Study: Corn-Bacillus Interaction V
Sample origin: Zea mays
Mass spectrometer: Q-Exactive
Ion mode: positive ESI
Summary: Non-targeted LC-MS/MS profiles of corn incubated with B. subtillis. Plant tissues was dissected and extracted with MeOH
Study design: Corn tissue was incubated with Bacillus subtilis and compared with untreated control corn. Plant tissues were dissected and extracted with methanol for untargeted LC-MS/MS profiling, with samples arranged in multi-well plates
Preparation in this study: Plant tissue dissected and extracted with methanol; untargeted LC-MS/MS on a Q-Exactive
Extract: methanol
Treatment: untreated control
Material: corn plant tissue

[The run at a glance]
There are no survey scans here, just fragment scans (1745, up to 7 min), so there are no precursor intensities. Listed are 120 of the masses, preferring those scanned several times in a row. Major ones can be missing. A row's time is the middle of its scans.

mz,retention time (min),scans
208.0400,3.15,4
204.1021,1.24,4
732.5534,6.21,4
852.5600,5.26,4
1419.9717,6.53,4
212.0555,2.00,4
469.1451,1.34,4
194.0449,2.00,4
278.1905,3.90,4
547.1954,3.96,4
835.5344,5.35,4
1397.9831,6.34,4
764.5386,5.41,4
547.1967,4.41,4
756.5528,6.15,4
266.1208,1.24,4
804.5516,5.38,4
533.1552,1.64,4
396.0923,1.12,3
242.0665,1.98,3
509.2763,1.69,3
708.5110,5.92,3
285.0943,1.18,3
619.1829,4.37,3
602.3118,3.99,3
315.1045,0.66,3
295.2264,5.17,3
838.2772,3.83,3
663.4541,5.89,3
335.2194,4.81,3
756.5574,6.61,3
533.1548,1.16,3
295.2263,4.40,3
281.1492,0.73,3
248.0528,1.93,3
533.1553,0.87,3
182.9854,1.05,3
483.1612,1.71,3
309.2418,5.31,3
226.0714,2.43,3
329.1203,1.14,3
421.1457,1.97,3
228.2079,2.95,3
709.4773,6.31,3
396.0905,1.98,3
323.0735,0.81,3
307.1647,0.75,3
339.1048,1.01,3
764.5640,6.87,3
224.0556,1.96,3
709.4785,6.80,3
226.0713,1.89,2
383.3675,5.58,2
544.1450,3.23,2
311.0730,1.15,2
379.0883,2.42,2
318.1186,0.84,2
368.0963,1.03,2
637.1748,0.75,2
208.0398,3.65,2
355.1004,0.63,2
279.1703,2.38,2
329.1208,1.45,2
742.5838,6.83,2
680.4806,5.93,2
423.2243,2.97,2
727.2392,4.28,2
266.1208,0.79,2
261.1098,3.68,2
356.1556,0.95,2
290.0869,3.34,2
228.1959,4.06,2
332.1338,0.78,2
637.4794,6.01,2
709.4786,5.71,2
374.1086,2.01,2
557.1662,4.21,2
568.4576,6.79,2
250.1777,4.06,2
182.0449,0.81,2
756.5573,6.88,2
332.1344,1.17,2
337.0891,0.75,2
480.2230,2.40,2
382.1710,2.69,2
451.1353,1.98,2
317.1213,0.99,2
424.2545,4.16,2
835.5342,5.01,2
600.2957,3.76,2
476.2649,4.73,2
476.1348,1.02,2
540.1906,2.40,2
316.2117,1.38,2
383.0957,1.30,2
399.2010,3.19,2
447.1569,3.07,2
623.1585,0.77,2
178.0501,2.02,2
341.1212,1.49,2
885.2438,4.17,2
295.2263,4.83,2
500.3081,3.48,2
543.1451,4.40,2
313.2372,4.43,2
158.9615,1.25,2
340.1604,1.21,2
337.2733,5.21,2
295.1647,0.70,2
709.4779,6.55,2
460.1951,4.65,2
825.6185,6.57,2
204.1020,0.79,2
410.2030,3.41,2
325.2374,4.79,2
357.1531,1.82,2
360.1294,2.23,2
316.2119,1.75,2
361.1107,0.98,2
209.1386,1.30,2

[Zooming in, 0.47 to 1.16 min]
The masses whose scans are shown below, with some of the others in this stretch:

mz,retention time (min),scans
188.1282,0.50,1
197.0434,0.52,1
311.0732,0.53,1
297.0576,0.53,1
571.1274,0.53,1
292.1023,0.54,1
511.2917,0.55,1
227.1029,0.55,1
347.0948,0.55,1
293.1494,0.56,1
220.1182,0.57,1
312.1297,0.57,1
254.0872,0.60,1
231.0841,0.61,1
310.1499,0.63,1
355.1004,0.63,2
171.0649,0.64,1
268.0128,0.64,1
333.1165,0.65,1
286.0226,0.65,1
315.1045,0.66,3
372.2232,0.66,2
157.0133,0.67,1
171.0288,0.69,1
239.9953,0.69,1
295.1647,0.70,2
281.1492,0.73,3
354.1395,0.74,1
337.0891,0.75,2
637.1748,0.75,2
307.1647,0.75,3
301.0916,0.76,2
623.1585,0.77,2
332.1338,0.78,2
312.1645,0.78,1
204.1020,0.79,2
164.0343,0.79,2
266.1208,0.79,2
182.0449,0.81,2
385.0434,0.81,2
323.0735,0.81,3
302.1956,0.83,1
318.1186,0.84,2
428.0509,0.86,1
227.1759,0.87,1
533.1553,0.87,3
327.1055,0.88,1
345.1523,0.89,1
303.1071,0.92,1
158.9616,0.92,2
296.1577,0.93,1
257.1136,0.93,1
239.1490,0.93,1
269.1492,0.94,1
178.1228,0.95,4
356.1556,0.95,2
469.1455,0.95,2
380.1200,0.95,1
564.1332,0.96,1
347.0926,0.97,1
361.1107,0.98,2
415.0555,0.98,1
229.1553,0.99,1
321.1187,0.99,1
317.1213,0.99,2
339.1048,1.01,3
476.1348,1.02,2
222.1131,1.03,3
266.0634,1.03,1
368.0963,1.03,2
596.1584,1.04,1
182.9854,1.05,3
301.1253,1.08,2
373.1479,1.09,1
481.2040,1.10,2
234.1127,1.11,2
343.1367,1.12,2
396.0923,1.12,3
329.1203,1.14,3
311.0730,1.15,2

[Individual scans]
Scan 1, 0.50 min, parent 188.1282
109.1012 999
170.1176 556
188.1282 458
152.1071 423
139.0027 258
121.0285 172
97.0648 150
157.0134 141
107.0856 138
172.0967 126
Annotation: Tentative composition C9H18NO3+.
Assigned peaks: m/z 97.0648 C6H9O+; m/z 107.0856 C8H11+; m/z 109.1012 C8H13+; m/z 152.1071 C9H14NO+; m/z 170.1176 C9H16NO2+; m/z 172.0967 C8H14NO3+; m/z 188.1282 C9H18NO3+ (precursor)

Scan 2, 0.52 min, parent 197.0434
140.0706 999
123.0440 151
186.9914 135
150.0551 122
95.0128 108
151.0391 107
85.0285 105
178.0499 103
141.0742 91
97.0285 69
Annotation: Precursor loses C2H2O3 to 123.0440. Low-mass fragments fit 123.0440 C7H7O2+, 97.0285 C5H5O2+, 95.0128 C5H3O2+, 85.0285 C4H5O2+.

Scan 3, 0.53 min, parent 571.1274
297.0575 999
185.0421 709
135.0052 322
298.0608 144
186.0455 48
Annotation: Ion formula C22H28NaO16+; adduct and structure open.
Assigned peaks: m/z 135.0052 C5H4NaO3+; m/z 185.0421 C6H10NaO5+; m/z 297.0575 C11H14NaO8+

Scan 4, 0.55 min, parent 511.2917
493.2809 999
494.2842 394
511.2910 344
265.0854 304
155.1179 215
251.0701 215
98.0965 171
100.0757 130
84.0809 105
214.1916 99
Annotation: Likely formula C28H38N4O5 ([M+H]+, ion C28H39N4O5+).
Assigned peaks: m/z 84.0809 C5H10N+; m/z 98.0965 C6H12N+; m/z 100.0757 C5H10NO+; m/z 155.1179 C8H15N2O+; m/z 214.1916 C11H24N3O+; m/z 251.0701 C16H11O3+; m/z 265.0854 C17H13O3+; m/z 493.2809 C28H37N4O4+; m/z 511.2910 C28H39N4O5+ (precursor)

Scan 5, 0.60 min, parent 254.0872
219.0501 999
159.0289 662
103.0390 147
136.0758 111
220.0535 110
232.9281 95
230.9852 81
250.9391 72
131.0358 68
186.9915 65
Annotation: Likely formula C8H12O8 ([M+NH4]+, ion C8H16NO8+). This scan alone may not settle the call.
Assigned peaks: m/z 103.0390 C4H7O3+; m/z 159.0289 C6H7O5+; m/z 219.0501 C8H11O7+

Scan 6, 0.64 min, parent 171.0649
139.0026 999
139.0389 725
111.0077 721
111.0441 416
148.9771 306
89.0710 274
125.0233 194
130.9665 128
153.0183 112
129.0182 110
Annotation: Tentative composition C8H11O4+.
Assigned peaks: m/z 111.0077 C5H3O3+; m/z 111.0441 C6H7O2+; m/z 125.0233 C6H5O3+; m/z 129.0182 C5H5O4+; m/z 139.0389 C7H7O3+

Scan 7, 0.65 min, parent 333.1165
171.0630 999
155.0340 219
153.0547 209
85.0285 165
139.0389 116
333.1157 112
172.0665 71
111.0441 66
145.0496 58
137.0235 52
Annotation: Likely formula C12H22O9 ([M+Na]+, ion C12H22NaO9+).
Assigned peaks: m/z 85.0285 C4H5O2+; m/z 111.0441 C6H7O2+; m/z 137.0235 C7H5O3+; m/z 139.0389 C7H7O3+; m/z 145.0496 C6H9O4+; m/z 153.0547 C8H9O3+; m/z 155.0340 C7H7O4+; m/z 171.0630 C6H12NaO4+; m/z 333.1157 C12H22NaO9+ (precursor)

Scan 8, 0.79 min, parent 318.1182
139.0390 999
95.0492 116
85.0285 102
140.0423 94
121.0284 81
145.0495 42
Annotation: Tentatively Benzoic acid + 1O, O-Hex, O=C(O)c1ccc(OC2OC(CO)C(O)C(O)C2O)cc1 or a related isomer (C13H16O8, [M+NH4]+).
Assigned peaks: m/z 85.0285 C4H5O2+; m/z 95.0492 C6H7O+; m/z 121.0284 C7H5O2+; m/z 139.0390 C7H7O3+; m/z 145.0495 C6H9O4+
Structure candidates for C13H16O8 [M+NH4]+, most likely first: 0.14 Benzoic acid + 1O, O-Hex, O=C(O)c1ccc(OC2OC(CO)C(O)C(O)C2O)cc1; 0.04 glucosyl salicylate, O=C(OC1OC(CO)C(O)C(O)C1O)c1ccccc1O; 0.04 1-(4-Hydroxybenzoyl)glucose, O=C(OC1OC(CO)C(O)C(O)C1O)c1ccc(O)cc1; 0.78 not listed

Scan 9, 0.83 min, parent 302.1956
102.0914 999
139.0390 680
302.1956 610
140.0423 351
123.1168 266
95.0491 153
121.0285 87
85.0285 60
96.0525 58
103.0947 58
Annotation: Tentative composition C15H28NO5+. This scan alone may not settle the call.
Assigned peaks: m/z 85.0285 C4H5O2+; m/z 95.0491 C6H7O+; m/z 102.0914 C5H12NO+; m/z 121.0285 C7H5O2+; m/z 123.1168 C9H15+; m/z 139.0390 C7H7O3+; m/z 302.1956 C15H28NO5+ (precursor)

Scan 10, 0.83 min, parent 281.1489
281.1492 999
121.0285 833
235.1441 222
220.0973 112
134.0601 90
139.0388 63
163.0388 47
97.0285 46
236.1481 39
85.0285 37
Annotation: Tentative composition C14H21N2O4+. This scan alone may not settle the call.
Assigned peaks: m/z 85.0285 C4H5O2+; m/z 97.0285 C5H5O2+; m/z 121.0285 C7H5O2+; m/z 134.0601 C8H8NO+; m/z 139.0388 C7H7O3+; m/z 163.0388 C9H7O3+; m/z 220.0973 C12H14NO3+; m/z 235.1441 C13H19N2O2+; m/z 281.1492 C14H21N2O4+ (precursor)
Structure candidates for C14H20N2O4 [M+H]+, most likely first: 0.13 CCC(C)C(N=Cc1c(CO)cnc(C)c1O)C(=O)O; 0.87 not listed

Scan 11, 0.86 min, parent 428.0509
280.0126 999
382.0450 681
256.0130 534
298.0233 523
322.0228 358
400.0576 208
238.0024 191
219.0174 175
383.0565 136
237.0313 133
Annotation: Reads as metal adduct ion.

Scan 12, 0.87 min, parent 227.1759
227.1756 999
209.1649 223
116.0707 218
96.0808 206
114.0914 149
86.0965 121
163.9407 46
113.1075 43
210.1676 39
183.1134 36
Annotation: Ion formula C12H23N2O2+; adduct and structure open. This scan alone may not settle the call.
Assigned peaks: m/z 86.0965 C5H12N+; m/z 96.0808 C6H10N+; m/z 113.1075 C6H13N2+; m/z 114.0914 C6H12NO+; m/z 116.0707 C5H10NO2+; m/z 183.1134 C9H15N2O2+; m/z 209.1649 C12H21N2O+; m/z 227.1756 C12H23N2O2+ (precursor)

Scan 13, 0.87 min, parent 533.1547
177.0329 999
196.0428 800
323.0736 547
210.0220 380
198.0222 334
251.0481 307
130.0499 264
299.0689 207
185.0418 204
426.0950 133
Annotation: Likely formula C20H28N4O11S ([M+H]+, ion C20H29N4O11S+).
Assigned peaks: m/z 130.0499 C5H8NO3+; m/z 185.0418 C12H9S+; m/z 196.0428 C9H10NO2S+; m/z 198.0222 C8H8NO3S+; m/z 210.0220 C9H8NO3S+; m/z 299.0689 C12H15N2O5S+; m/z 426.0950 C17H20N3O8S+

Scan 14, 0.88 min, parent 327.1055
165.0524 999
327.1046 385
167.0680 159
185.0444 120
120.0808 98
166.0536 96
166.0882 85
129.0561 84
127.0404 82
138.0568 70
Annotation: Likely formula C13H20O8 ([M+Na]+, ion C13H20NaO8+).
Assigned peaks: m/z 165.0524 C7H10NaO3+; m/z 167.0680 C7H12NaO3+; m/z 185.0444 C8H9O5+; m/z 327.1046 C13H20NaO8+ (precursor)
Structure candidates for C13H20O8 [M+Na]+, most likely first: 0.10 CC1=CC(=O)OC(C)C1OC1OC(CO)C(O)C(O)C1O; 0.90 not listed

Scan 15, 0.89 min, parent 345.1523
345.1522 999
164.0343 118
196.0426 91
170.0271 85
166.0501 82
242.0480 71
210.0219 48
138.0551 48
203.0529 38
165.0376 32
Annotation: Low-mass fragments fit 138.0551 C7H8NO2+.

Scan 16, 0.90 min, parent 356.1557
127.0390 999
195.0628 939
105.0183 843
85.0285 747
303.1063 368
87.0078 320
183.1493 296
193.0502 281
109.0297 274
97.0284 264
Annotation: Likely formula C13H22O10 ([M+NH4]+, ion C13H26NO10+).
Assigned peaks: m/z 85.0285 C4H5O2+; m/z 87.0078 C3H3O3+; m/z 97.0284 C5H5O2+; m/z 105.0183 C3H5O4+; m/z 127.0390 C6H7O3+; m/z 193.0502 C10H9O4+; m/z 303.1063 C13H19O8+

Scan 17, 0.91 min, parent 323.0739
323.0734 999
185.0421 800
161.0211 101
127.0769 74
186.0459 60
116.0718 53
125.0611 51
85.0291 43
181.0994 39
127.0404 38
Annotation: Appears at about the same time as scan 8, and the two masses fit one molecule, C13H16O8, as [M+NH4]+ there and [M+Na]+ here. The ion is then C13H16NaO8+.
Assigned peaks: m/z 85.0291 C4H5O2+; m/z 161.0211 C7H6NaO3+; m/z 185.0421 C6H10NaO5+; m/z 323.0734 C13H16NaO8+ (precursor)

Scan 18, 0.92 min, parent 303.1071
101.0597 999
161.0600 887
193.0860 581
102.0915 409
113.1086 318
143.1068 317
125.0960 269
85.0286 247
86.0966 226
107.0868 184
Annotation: Low-mass fragments fit 143.1068 C8H15O2+, 125.0960 C8H13O+, 102.0915 C5H12NO+, 101.0597 C5H9O2+, 86.0966 C5H12N+, 85.0286 C4H5O2+. Often a marker: 86.0966 (leucine or isoleucine immonium); isomers are possible.

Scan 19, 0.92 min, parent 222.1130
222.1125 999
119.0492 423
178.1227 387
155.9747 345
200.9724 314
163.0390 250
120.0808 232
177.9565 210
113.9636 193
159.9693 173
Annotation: Ion formula C12H16NO3+; adduct and structure open.

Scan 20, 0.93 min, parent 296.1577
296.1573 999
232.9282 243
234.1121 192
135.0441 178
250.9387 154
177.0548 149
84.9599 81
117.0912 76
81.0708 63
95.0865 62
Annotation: Ion formula C12H23N3NaO4+; adduct and structure open. This ion alone may not settle the call.

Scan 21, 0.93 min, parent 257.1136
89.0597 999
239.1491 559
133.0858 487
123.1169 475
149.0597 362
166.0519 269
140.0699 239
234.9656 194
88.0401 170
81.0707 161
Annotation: Tentative composition C11H17N2O5+. This scan alone may not settle the call.
Assigned peaks: m/z 81.0707 C6H9+; m/z 88.0401 C3H6NO2+; m/z 89.0597 C4H9O2+; m/z 123.1169 C9H15+; m/z 133.0858 C6H13O3+; m/z 140.0699 C7H10NO2+; m/z 149.0597 C9H9O2+; m/z 166.0519 C11H6N2+•

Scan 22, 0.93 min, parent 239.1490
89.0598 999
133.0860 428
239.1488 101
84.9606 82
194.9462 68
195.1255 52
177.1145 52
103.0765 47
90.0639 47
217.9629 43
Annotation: Likely pentaethylene glycol, OCCOCCOCCOCCOCCO (C10H22O6, [M+H]+).
Assigned peaks: m/z 89.0598 C4H9O2+; m/z 133.0860 C6H13O3+; m/z 239.1488 C10H23O6+ (precursor)
Structure candidates for C10H22O6 [M+H]+, most likely first: 0.82 pentaethylene glycol, OCCOCCOCCOCCOCCO; 0.18 not listed

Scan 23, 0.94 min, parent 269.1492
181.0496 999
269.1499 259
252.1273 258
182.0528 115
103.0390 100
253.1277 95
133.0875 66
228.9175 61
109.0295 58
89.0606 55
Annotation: Likely formula C13H20N2O4 ([M+H]+, ion C13H21N2O4+). Class: Benzene and substituted derivatives. This scan alone may not settle the call.
Assigned peaks: m/z 89.0606 C4H9O2+; m/z 103.0390 C4H7O3+; m/z 181.0496 C9H9O4+; m/z 269.1499 C13H21N2O4+ (precursor)
Structure candidates for C13H20N2O4 [M+H]+, most likely first: 0.19 COc1cc(C(=O)NCCCCN)cc(OC)c1O (in silico); 0.81 not listed

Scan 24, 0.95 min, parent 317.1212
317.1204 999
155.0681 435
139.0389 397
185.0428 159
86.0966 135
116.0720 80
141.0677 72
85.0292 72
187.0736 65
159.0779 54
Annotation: Precursor loses C6H10O5 to 155.0681. Low-mass fragments fit 139.0389 C7H7O3+, 86.0966 C5H12N+, 85.0292 C4H5O2+. Often a marker: 86.0966 (leucine or isoleucine immonium); isomers are possible.

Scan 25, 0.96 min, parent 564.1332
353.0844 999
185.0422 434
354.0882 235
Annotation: Tentative formulas, best first: C29H26NO9S+, score 0.18.

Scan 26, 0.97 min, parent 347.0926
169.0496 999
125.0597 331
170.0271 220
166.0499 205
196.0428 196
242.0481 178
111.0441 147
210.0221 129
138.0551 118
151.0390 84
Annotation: Tentative composition C13H19N2O7S+. This scan alone may not settle the call.
Assigned peaks: m/z 111.0441 C6H7O2+; m/z 125.0597 C7H9O2+; m/z 138.0551 C7H8NO2+; m/z 151.0390 C8H7O3+; m/z 166.0499 C8H8NO3+; m/z 169.0496 C8H9O4+; m/z 170.0271 C7H8NO2S+; m/z 196.0428 C9H10NO2S+; m/z 210.0221 C9H8NO3S+; m/z 242.0481 C10H12NO4S+

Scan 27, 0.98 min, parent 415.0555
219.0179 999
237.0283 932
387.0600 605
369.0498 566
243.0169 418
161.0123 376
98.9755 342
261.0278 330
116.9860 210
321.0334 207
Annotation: Reads as metal adduct ion.

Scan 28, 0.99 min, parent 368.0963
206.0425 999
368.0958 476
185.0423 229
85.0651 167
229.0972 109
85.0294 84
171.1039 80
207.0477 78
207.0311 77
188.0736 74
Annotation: Precursor loses C6H10O5 to 206.0425. Low-mass fragments fit 85.0651 C5H9O+.

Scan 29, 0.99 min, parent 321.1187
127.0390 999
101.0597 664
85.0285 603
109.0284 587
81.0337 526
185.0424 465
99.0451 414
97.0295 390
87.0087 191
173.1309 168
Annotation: Appears at about the same time as scan 16, and the two masses fit one molecule, C13H22O10, as [M+NH4]+ there and [M+H-H2O]+ here. So this ion is probably C13H21O9+.
Assigned peaks: m/z 81.0337 C5H5O+; m/z 85.0285 C4H5O2+; m/z 87.0087 C3H3O3+; m/z 101.0597 C5H9O2+; m/z 109.0284 C6H5O2+; m/z 127.0390 C6H7O3+

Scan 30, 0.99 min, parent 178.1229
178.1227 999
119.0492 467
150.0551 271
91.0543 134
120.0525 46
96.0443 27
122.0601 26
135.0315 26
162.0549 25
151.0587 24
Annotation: Ion formula C11H16NO+; adduct and structure open.
Assigned peaks: m/z 91.0543 C7H7+; m/z 96.0443 C5H6NO+; m/z 119.0492 C8H7O+; m/z 122.0601 C7H8NO+; m/z 178.1227 C11H16NO+ (precursor)

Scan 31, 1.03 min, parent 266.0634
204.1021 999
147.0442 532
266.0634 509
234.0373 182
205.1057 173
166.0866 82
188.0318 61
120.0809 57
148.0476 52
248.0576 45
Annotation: Precursor loses CH4O to 234.0373.

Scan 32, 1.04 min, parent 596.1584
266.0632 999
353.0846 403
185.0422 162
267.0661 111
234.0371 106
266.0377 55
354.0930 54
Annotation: Tentative formulas, best first: C24H31NNaO15+, score 0.39.

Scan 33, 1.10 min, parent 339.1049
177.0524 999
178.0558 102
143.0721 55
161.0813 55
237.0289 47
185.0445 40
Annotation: Likely formula C14H20O8 ([M+Na]+, ion C14H20NaO8+).
Assigned peaks: m/z 161.0813 C7H13O4+; m/z 177.0524 C8H10NaO3+; m/z 185.0445 C8H9O5+
Structure candidates for C14H20O8 [M+Na]+, most likely first: 0.10 CC(C)=C1OC(C)=C(OC2OC(CO)C(O)C(O)C2O)C1=O; 0.90 not listed

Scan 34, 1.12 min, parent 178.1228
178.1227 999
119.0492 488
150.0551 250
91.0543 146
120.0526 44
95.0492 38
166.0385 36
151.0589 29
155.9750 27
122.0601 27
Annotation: Ion formula C11H16NO+; adduct and structure open.
Assigned peaks: m/z 91.0543 C7H7+; m/z 95.0492 C6H7O+; m/z 119.0492 C8H7O+; m/z 122.0601 C7H8NO+; m/z 178.1227 C11H16NO+ (precursor)

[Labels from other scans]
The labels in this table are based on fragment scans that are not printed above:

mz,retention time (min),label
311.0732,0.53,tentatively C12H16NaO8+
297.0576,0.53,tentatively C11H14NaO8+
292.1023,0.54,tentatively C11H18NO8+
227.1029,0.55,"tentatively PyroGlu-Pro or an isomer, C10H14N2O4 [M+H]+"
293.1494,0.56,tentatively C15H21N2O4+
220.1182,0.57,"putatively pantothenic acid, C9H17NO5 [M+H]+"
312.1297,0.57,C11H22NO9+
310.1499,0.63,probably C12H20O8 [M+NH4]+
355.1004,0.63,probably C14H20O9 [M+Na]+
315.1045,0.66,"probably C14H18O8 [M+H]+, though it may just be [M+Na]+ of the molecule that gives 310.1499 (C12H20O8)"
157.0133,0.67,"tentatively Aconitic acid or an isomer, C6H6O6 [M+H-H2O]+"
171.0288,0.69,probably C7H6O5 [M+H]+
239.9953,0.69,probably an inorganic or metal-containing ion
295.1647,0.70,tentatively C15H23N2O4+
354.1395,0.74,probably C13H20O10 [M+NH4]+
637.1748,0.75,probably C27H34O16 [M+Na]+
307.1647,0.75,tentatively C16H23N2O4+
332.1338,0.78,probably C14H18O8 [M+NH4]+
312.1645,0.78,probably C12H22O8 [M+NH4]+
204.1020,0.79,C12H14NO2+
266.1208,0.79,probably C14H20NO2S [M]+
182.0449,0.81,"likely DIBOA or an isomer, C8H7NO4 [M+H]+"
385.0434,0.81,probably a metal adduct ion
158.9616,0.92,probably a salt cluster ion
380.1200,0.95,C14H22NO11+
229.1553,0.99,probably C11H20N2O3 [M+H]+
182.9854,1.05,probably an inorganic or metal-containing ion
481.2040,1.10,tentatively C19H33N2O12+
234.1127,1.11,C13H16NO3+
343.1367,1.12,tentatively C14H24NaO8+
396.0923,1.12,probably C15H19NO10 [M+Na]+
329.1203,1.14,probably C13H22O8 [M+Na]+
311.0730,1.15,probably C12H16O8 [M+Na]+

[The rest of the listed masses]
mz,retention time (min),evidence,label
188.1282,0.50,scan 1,tentatively C9H18NO3+
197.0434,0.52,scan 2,unknown
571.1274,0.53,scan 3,C22H28NaO16+
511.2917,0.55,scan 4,probably C28H38N4O5 [M+H]+
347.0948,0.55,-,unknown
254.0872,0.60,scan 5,probably C8H12O8 [M+NH4]+
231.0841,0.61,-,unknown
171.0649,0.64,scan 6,tentatively C8H11O4+
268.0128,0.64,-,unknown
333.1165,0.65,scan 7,probably C12H22O9 [M+Na]+
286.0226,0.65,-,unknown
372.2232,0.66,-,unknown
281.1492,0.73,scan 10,tentatively C14H21N2O4+
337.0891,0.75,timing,probably [M+Na]+ of the molecule that gives 332.1338 (C14H18O8)
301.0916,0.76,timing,"probably [M+H]+ of the molecule that gives 318.1186 (tentatively Benzoic acid + 1O, O-Hex or an isomer)"
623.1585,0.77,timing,"probably [2M+Na]+ of the molecule that gives 318.1186 (tentatively Benzoic acid + 1O, O-Hex or an isomer)"
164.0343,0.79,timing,probably [M+H-H2O]+ of the molecule that gives 182.0449 (likely DIBOA or an isomer)
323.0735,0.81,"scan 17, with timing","probably [M+Na]+ of the molecule that gives 318.1186 (tentatively Benzoic acid + 1O, O-Hex or an isomer)"
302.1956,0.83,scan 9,tentatively C15H28NO5+
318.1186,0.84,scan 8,"tentatively Benzoic acid + 1O, O-Hex or an isomer, C13H16O8 [M+NH4]+"
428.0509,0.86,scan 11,probably a metal adduct ion
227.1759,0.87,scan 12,probably C12H23N2O2+
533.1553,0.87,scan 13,probably C20H28N4O11S [M+H]+
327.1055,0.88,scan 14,probably C13H20O8 [M+Na]+
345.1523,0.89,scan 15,unknown
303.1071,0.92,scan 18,unknown
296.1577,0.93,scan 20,probably C12H23N3NaO4+
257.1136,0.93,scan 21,tentatively C11H17N2O5+
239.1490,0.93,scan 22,"likely pentaethylene glycol, C10H22O6 [M+H]+, usually a lab contaminant"
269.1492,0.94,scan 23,probably C13H20N2O4 [M+H]+
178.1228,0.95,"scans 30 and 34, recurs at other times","C11H16NO+ (perhaps background, or a peak's tail)"
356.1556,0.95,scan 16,probably C13H22O10 [M+NH4]+
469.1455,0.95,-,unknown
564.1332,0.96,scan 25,unknown
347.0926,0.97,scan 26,tentatively C13H19N2O7S+
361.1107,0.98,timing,probably [M+Na]+ of the molecule that gives 356.1556 (C13H22O10)
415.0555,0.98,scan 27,probably a metal adduct ion
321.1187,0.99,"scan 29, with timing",probably [M+H-H2O]+ of the molecule that gives 356.1556 (C13H22O10)
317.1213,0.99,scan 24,unknown
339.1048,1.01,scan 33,probably C14H20O8 [M+Na]+
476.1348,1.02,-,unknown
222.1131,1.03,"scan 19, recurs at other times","probably C12H16NO3+ (perhaps background, or a peak's tail)"
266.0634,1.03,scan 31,unknown
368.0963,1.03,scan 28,unknown
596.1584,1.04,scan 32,unknown
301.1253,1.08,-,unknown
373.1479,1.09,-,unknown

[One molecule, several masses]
- At 0.78 min, 2 masses probably come from one molecule, C14H18O8: 332.1338 [M+NH4]+ and 337.0891 [M+Na]+.
- At 0.81 min, 2 masses probably come from one molecule, likely DIBOA or an isomer (C8H7NO4): 182.0449 [M+H]+ and 164.0343 [M+H-H2O]+.
- At 0.84 min, 4 masses probably come from one molecule, tentatively Benzoic acid + 1O, O-Hex or an isomer (C13H16O8): 318.1186 [M+NH4]+, 301.0916 [M+H]+, 323.0735 [M+Na]+ and 623.1585 [2M+Na]+.
- At 0.95 min, 3 masses probably come from one molecule, C13H22O10: 356.1556 [M+NH4]+, 361.1107 [M+Na]+ and 321.1187 [M+H-H2O]+.